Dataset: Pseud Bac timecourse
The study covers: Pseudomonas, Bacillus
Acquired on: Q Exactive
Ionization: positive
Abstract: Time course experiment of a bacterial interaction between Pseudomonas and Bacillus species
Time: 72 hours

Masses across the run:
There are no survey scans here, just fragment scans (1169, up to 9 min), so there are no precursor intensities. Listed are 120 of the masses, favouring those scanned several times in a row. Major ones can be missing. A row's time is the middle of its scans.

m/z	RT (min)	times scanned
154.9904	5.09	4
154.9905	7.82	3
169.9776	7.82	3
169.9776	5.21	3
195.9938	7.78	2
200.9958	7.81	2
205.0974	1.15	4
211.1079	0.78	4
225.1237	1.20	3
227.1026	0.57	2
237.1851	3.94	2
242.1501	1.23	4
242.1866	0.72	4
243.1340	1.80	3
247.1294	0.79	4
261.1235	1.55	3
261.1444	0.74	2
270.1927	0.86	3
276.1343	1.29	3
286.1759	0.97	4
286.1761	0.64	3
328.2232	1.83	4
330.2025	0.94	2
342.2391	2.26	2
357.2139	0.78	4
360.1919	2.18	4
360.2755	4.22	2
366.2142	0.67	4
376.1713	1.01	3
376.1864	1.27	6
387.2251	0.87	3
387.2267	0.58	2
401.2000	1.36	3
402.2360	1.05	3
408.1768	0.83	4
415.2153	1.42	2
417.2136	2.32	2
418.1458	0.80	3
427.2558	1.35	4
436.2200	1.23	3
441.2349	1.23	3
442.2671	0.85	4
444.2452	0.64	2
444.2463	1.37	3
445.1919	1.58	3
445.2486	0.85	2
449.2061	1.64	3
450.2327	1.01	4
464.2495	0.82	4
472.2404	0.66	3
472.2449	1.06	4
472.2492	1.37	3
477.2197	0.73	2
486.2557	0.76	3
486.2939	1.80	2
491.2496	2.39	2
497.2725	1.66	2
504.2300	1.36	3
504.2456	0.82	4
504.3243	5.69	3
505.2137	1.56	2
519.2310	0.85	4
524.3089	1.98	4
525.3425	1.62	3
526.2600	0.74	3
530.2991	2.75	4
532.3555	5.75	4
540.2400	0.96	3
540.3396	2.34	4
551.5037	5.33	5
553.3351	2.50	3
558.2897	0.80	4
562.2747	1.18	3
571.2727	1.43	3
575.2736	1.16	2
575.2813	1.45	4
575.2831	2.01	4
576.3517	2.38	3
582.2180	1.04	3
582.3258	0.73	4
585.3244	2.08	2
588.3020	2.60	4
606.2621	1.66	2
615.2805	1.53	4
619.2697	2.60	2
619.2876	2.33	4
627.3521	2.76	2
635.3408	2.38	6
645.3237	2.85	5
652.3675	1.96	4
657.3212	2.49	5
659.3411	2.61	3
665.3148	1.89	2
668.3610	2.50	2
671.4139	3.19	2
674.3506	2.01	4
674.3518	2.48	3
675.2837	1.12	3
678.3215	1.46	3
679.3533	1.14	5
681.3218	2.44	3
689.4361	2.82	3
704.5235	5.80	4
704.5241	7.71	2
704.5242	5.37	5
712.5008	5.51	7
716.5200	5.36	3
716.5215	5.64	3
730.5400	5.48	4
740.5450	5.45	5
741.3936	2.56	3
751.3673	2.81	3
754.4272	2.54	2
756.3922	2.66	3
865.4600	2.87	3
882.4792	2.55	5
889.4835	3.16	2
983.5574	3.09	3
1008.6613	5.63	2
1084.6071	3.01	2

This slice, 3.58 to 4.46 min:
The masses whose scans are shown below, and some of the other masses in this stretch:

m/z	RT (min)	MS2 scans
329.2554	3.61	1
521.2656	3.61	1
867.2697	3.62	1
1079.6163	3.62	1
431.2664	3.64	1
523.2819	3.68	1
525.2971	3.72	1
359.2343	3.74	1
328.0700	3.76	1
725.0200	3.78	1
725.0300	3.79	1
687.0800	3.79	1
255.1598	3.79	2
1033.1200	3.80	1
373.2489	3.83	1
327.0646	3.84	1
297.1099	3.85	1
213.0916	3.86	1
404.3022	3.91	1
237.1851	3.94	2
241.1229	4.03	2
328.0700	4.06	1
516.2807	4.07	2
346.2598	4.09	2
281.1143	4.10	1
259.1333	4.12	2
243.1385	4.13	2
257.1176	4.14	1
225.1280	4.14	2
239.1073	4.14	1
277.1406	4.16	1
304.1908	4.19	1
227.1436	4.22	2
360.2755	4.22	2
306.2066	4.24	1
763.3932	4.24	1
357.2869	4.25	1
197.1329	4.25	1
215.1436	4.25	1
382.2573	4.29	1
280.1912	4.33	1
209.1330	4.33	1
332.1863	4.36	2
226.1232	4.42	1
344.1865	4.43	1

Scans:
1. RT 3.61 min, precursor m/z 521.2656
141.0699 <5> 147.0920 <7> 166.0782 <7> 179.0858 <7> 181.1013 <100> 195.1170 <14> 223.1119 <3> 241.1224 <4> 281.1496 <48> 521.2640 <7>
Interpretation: Formula candidates: C30H37N2O6+, score 0.40. Fragments with one fitting formula: 147.0920 C9H11N2+.

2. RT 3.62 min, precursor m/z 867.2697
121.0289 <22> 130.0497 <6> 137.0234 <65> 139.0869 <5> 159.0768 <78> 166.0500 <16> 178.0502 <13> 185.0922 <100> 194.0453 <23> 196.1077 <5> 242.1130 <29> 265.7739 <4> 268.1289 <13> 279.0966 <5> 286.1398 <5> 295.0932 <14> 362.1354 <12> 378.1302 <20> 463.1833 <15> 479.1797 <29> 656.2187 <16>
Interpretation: Tentative composition C39H43N6O17+. Estimated probability 0.60.
Possible structures for C39H42N6O17 [M+H]+ (probability):
  CC1OC(=O)C(NC(=O)CNC(=O)c2cccc(O)c2O)C(C)OC(=O)C(NC(=O)CNC(=O)c2cccc(O)c2O)C(C)OC(=O)C1NC(=O)CNC(=O)c1ccccc1O (in silico): 6%
  CC=C(NC(=O)CNC(=O)c1cccc(O)c1O)C(=O)OC(C)C(NC(=O)CNC(=O)c1cccc(O)c1O)C(=O)OC(C)C(NC(=O)CNC(=O)c1ccccc1O)C(=O)O (in silico): 6%
  not listed: 88%
Peak formulas, by exact mass:
  378.1302: C17H20N3O7+
  362.1354: C17H20N3O6+
  286.1398: C12H20N3O5+
  268.1289: C12H18N3O4+
  242.1130: C10H16N3O4+
  196.1077: C9H14N3O2+
  185.0922: C8H13N2O3+
  178.0502: C9H8NO3+
  166.0500: C8H8NO3+
  159.0768: C6H11N2O3+
  139.0869: C7H11N2O+
  137.0234: C7H5O3+
  130.0497: C5H8NO3+
  121.0289: C7H5O2+

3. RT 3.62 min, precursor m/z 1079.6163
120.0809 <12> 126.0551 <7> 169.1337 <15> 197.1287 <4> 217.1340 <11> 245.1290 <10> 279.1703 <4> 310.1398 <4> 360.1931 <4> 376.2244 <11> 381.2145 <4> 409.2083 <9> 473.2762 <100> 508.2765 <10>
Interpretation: Fragments with one fitting formula: 126.0551 C6H8NO2+, 120.0809 C8H10N+.

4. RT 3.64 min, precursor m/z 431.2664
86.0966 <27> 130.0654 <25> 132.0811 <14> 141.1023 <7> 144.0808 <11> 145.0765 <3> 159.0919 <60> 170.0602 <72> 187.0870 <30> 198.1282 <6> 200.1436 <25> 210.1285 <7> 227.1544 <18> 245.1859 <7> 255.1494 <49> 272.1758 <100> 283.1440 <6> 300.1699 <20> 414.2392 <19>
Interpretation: Tentatively CCC(C)C(NC(=O)C(N)Cc1c[nH]c2ccccc12)C(=O)NC(CC(C)C)C(=O)O or a related isomer (C23H34N4O4, [M+H]+). Estimated probability 0.53.
Possible structures for C23H34N4O4 [M+H]+ (probability):
  CCC(C)C(NC(=O)C(N)Cc1c[nH]c2ccccc12)C(=O)NC(CC(C)C)C(=O)O: 13%
  CCC(C)C(NC(=O)C(CC(C)C)NC(=O)C(N)Cc1c[nH]c2ccccc12)C(=O)O: 11%
  CCC(C)C(NC(=O)C(NC(=O)C(N)Cc1c[nH]c2ccccc12)C(C)CC)C(=O)O: 9%
  CC(C)CC(NC(=O)C(CC(C)C)NC(=O)C(N)Cc1c[nH]c2ccccc12)C(=O)O: 9%
  not listed: 58%
Peak formulas, by exact mass:
  414.2392: C23H32N3O4+ loss of NH3
  300.1699: C17H22N3O2+
  283.1440: C17H19N2O2+
  272.1758: C16H22N3O+
  255.1494: C16H19N2O+
  245.1859: C12H25N2O3+
  227.1544: C15H19N2+
  210.1285: C15H16N+
  200.1436: C14H18N+
  198.1282: C14H16N+
  187.0870: C11H11N2O+
  170.0602: C11H8NO+
  159.0919: C10H11N2+
  144.0808: C10H10N+
  141.1023: C7H13N2O+
  132.0811: C9H10N+
  130.0654: C9H8N+
  86.0966: C5H12N+

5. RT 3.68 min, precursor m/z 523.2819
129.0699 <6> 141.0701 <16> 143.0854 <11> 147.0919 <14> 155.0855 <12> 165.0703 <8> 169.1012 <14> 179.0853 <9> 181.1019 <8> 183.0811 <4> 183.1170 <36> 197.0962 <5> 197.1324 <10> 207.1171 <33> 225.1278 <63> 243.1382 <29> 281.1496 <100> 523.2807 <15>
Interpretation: Formula candidates: C30H39N2O6+, score 0.18. Fragments with one fitting formula: 169.1012 C13H13+, 155.0855 C12H11+, 147.0919 C9H11N2+, 143.0854 C11H11+, 141.0701 C11H9+, 129.0699 C10H9+.

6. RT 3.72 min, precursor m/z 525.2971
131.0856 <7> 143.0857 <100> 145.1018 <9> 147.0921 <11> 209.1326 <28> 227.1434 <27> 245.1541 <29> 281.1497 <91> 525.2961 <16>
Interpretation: Tentative composition C30H41N2O6+. Estimated probability 0.65.
Peak formulas, by exact mass:
  525.2961: C30H41N2O6+ (precursor)
  281.1497: C14H21N2O4+
  245.1541: C16H21O2+
  227.1434: C16H19O+
  209.1326: C16H17+
  147.0921: C9H11N2+
  145.1018: C11H13+
  143.0857: C11H11+
  131.0856: C10H11+

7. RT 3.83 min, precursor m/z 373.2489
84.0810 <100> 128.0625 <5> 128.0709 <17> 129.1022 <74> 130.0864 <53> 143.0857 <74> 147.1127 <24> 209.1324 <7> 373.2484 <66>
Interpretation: Ion C22H33N2O3+, likely [M+H]+ of C22H32N2O3; structure open. Estimated probability 0.71.
Peak formulas, by exact mass:
  373.2484: C22H33N2O3+ (precursor)
  209.1324: C16H17+
  147.1127: C6H15N2O2+
  143.0857: C11H11+
  130.0864: C6H12NO2+
  129.1022: C6H13N2O+
  128.0709: C6H10NO2+
  84.0810: C5H10N+

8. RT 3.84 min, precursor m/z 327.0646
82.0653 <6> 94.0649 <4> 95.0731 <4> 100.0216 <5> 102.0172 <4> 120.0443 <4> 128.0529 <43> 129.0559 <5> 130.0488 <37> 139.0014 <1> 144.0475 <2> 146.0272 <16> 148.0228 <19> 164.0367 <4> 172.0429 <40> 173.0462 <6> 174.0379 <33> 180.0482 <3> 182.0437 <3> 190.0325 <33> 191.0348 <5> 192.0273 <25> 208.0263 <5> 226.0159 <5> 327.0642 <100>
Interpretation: Fragments with one fitting formula: 94.0649 C6H8N+, 82.0653 C5H8N+.

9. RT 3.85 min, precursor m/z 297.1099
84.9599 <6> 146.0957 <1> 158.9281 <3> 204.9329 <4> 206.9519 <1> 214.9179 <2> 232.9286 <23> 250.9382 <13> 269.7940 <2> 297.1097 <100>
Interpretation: Reads as inorganic or metal-containing ion. Estimated probability 0.80.

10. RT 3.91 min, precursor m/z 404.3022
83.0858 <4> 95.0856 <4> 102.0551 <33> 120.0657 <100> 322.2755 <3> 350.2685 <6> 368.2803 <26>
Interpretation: Ion C21H42NO6+, likely [M+H]+ of C21H41NO6; structure open. Estimated probability 0.87.
Peak formulas, by exact mass:
  368.2803: C21H38NO4+ loss of 2 H2O
  350.2685: C21H36NO3+ loss of 3 H2O
  120.0657: C4H10NO3+
  102.0551: C4H8NO2+

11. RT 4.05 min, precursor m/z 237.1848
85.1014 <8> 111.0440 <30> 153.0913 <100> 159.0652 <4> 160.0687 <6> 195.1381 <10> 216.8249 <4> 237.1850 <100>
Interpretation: Likely CCCCCCc1c(O)cc(CCC)cc1O or a close isomer (C15H24O2, [M+H]+). Estimated probability 0.75. Class: Benzene and substituted derivatives.
Possible structures for C15H24O2 [M+H]+ (probability):
  CCCCCCc1c(O)cc(CCC)cc1O: 46%
  not listed: 54%
Peak formulas, by exact mass:
  237.1850: C15H25O2+ (precursor)
  195.1381: C12H19O2+ loss of C3H6
  153.0913: C9H13O2+ loss of C6H12
  111.0440: C6H7O2+
  85.1014: C6H13+

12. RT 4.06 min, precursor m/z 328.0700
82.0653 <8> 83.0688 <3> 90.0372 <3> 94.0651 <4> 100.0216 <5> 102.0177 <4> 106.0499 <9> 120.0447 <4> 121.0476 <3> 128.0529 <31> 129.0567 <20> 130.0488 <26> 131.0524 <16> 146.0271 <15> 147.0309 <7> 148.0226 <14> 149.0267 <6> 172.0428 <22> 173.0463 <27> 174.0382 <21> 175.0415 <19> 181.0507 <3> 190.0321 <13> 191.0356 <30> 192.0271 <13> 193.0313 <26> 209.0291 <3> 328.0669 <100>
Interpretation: Fragments with one fitting formula: 106.0499 C3H8NO3+, 94.0651 C6H8N+, 82.0653 C5H8N+.

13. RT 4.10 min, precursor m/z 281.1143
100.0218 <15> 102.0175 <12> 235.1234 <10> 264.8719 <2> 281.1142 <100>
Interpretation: Tentative composition C16H18NaO3+. Another ion of the same compound would help confirm this.

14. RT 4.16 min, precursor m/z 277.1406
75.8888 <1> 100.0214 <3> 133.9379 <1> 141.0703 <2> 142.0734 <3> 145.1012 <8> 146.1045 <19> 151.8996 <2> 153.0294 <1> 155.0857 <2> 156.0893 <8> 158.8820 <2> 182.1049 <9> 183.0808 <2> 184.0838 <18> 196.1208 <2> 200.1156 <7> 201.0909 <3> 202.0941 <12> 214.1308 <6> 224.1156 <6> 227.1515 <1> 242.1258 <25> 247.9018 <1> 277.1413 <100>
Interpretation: Ion formula C14H22NaO4+; adduct and structure open. Another ion of the same compound would help confirm this.

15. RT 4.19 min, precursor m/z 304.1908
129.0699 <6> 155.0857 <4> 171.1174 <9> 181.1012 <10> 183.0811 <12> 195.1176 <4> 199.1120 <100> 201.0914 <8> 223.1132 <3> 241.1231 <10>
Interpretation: Formula candidates: C18H26NO3+, score 0.86. Top candidate: [M+H]+ of C18H25NO3. Under C18H26NO3+: peaks explained: 241.1231 C16H17O2+, 201.0914 C13H13O2+, 199.1120 C14H15O+, 195.1176 C15H15+, 171.1174 C13H15+, 155.0857 C12H11+, 129.0699 C10H9+.

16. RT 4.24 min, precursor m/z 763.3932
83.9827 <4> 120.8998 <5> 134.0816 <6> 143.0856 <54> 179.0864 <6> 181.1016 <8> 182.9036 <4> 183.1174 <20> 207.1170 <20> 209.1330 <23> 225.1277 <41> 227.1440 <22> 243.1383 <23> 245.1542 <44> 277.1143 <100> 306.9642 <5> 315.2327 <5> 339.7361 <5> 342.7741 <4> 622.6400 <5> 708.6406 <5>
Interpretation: Fragments with one fitting formula: 143.0856 C11H11+, 134.0816 C5H12NO3+.

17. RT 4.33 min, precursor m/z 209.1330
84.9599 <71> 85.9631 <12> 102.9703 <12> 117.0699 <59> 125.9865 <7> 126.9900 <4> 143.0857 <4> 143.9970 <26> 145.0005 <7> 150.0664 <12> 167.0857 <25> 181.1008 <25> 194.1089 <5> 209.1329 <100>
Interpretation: Tentative composition C16H17+.

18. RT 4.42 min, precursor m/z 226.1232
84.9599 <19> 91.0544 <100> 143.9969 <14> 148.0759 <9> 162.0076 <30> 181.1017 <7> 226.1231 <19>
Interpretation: Tentative composition C15H16NO+. Estimated probability 0.82.
Peak formulas, by exact mass:
  226.1231: C15H16NO+ (precursor)
  181.1017: C14H13+ loss of CH3NO
  148.0759: C9H10NO+ loss of C6H6
  91.0544: C7H7+

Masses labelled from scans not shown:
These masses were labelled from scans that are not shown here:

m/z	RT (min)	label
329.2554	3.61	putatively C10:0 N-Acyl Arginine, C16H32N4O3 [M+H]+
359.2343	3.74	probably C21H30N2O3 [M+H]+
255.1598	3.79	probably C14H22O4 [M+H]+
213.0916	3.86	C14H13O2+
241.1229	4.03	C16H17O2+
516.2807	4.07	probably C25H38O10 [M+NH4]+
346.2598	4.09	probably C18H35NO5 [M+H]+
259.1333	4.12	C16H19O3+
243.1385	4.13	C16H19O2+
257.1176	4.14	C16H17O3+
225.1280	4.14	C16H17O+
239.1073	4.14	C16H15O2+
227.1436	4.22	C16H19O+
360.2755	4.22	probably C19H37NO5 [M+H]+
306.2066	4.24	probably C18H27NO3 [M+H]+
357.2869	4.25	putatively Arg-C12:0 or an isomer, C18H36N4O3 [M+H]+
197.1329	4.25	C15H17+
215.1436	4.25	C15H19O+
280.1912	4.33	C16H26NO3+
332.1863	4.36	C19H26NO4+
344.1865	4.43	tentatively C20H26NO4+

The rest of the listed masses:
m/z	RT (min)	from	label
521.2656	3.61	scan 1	not assigned
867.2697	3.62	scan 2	tentatively C39H43N6O17+
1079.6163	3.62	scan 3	not assigned
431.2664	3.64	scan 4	tentatively CCC(C)C(NC(=O)C(N)Cc1c[nH]c2ccccc12)C(=O)NC(CC(C)C)C(=O)O or an isomer, C23H34N4O4 [M+H]+
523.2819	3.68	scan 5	not assigned
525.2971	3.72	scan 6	tentatively C30H41N2O6+
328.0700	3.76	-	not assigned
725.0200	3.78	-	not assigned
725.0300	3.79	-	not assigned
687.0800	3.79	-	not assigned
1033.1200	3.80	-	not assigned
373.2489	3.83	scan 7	probably C22H32N2O3 [M+H]+
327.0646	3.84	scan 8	not assigned
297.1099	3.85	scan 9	probably an inorganic or metal-containing ion
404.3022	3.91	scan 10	probably C21H41NO6 [M+H]+
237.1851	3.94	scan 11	likely CCCCCCc1c(O)cc(CCC)cc1O or an isomer, C15H24O2 [M+H]+
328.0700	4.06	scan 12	not assigned
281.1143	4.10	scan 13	tentatively C16H18NaO3+
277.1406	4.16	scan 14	probably C14H22NaO4+
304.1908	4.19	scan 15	not assigned
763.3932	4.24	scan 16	not assigned
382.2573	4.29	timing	probably [M+Na]+ of the molecule that gives 360.2755 (C19H37NO5)
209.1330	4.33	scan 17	tentatively C16H17+
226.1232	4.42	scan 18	tentatively C15H16NO+

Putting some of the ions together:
- At 4.22 min, 2 masses probably come from one molecule, C19H37NO5: 360.2755 [M+H]+ and 382.2573 [M+Na]+.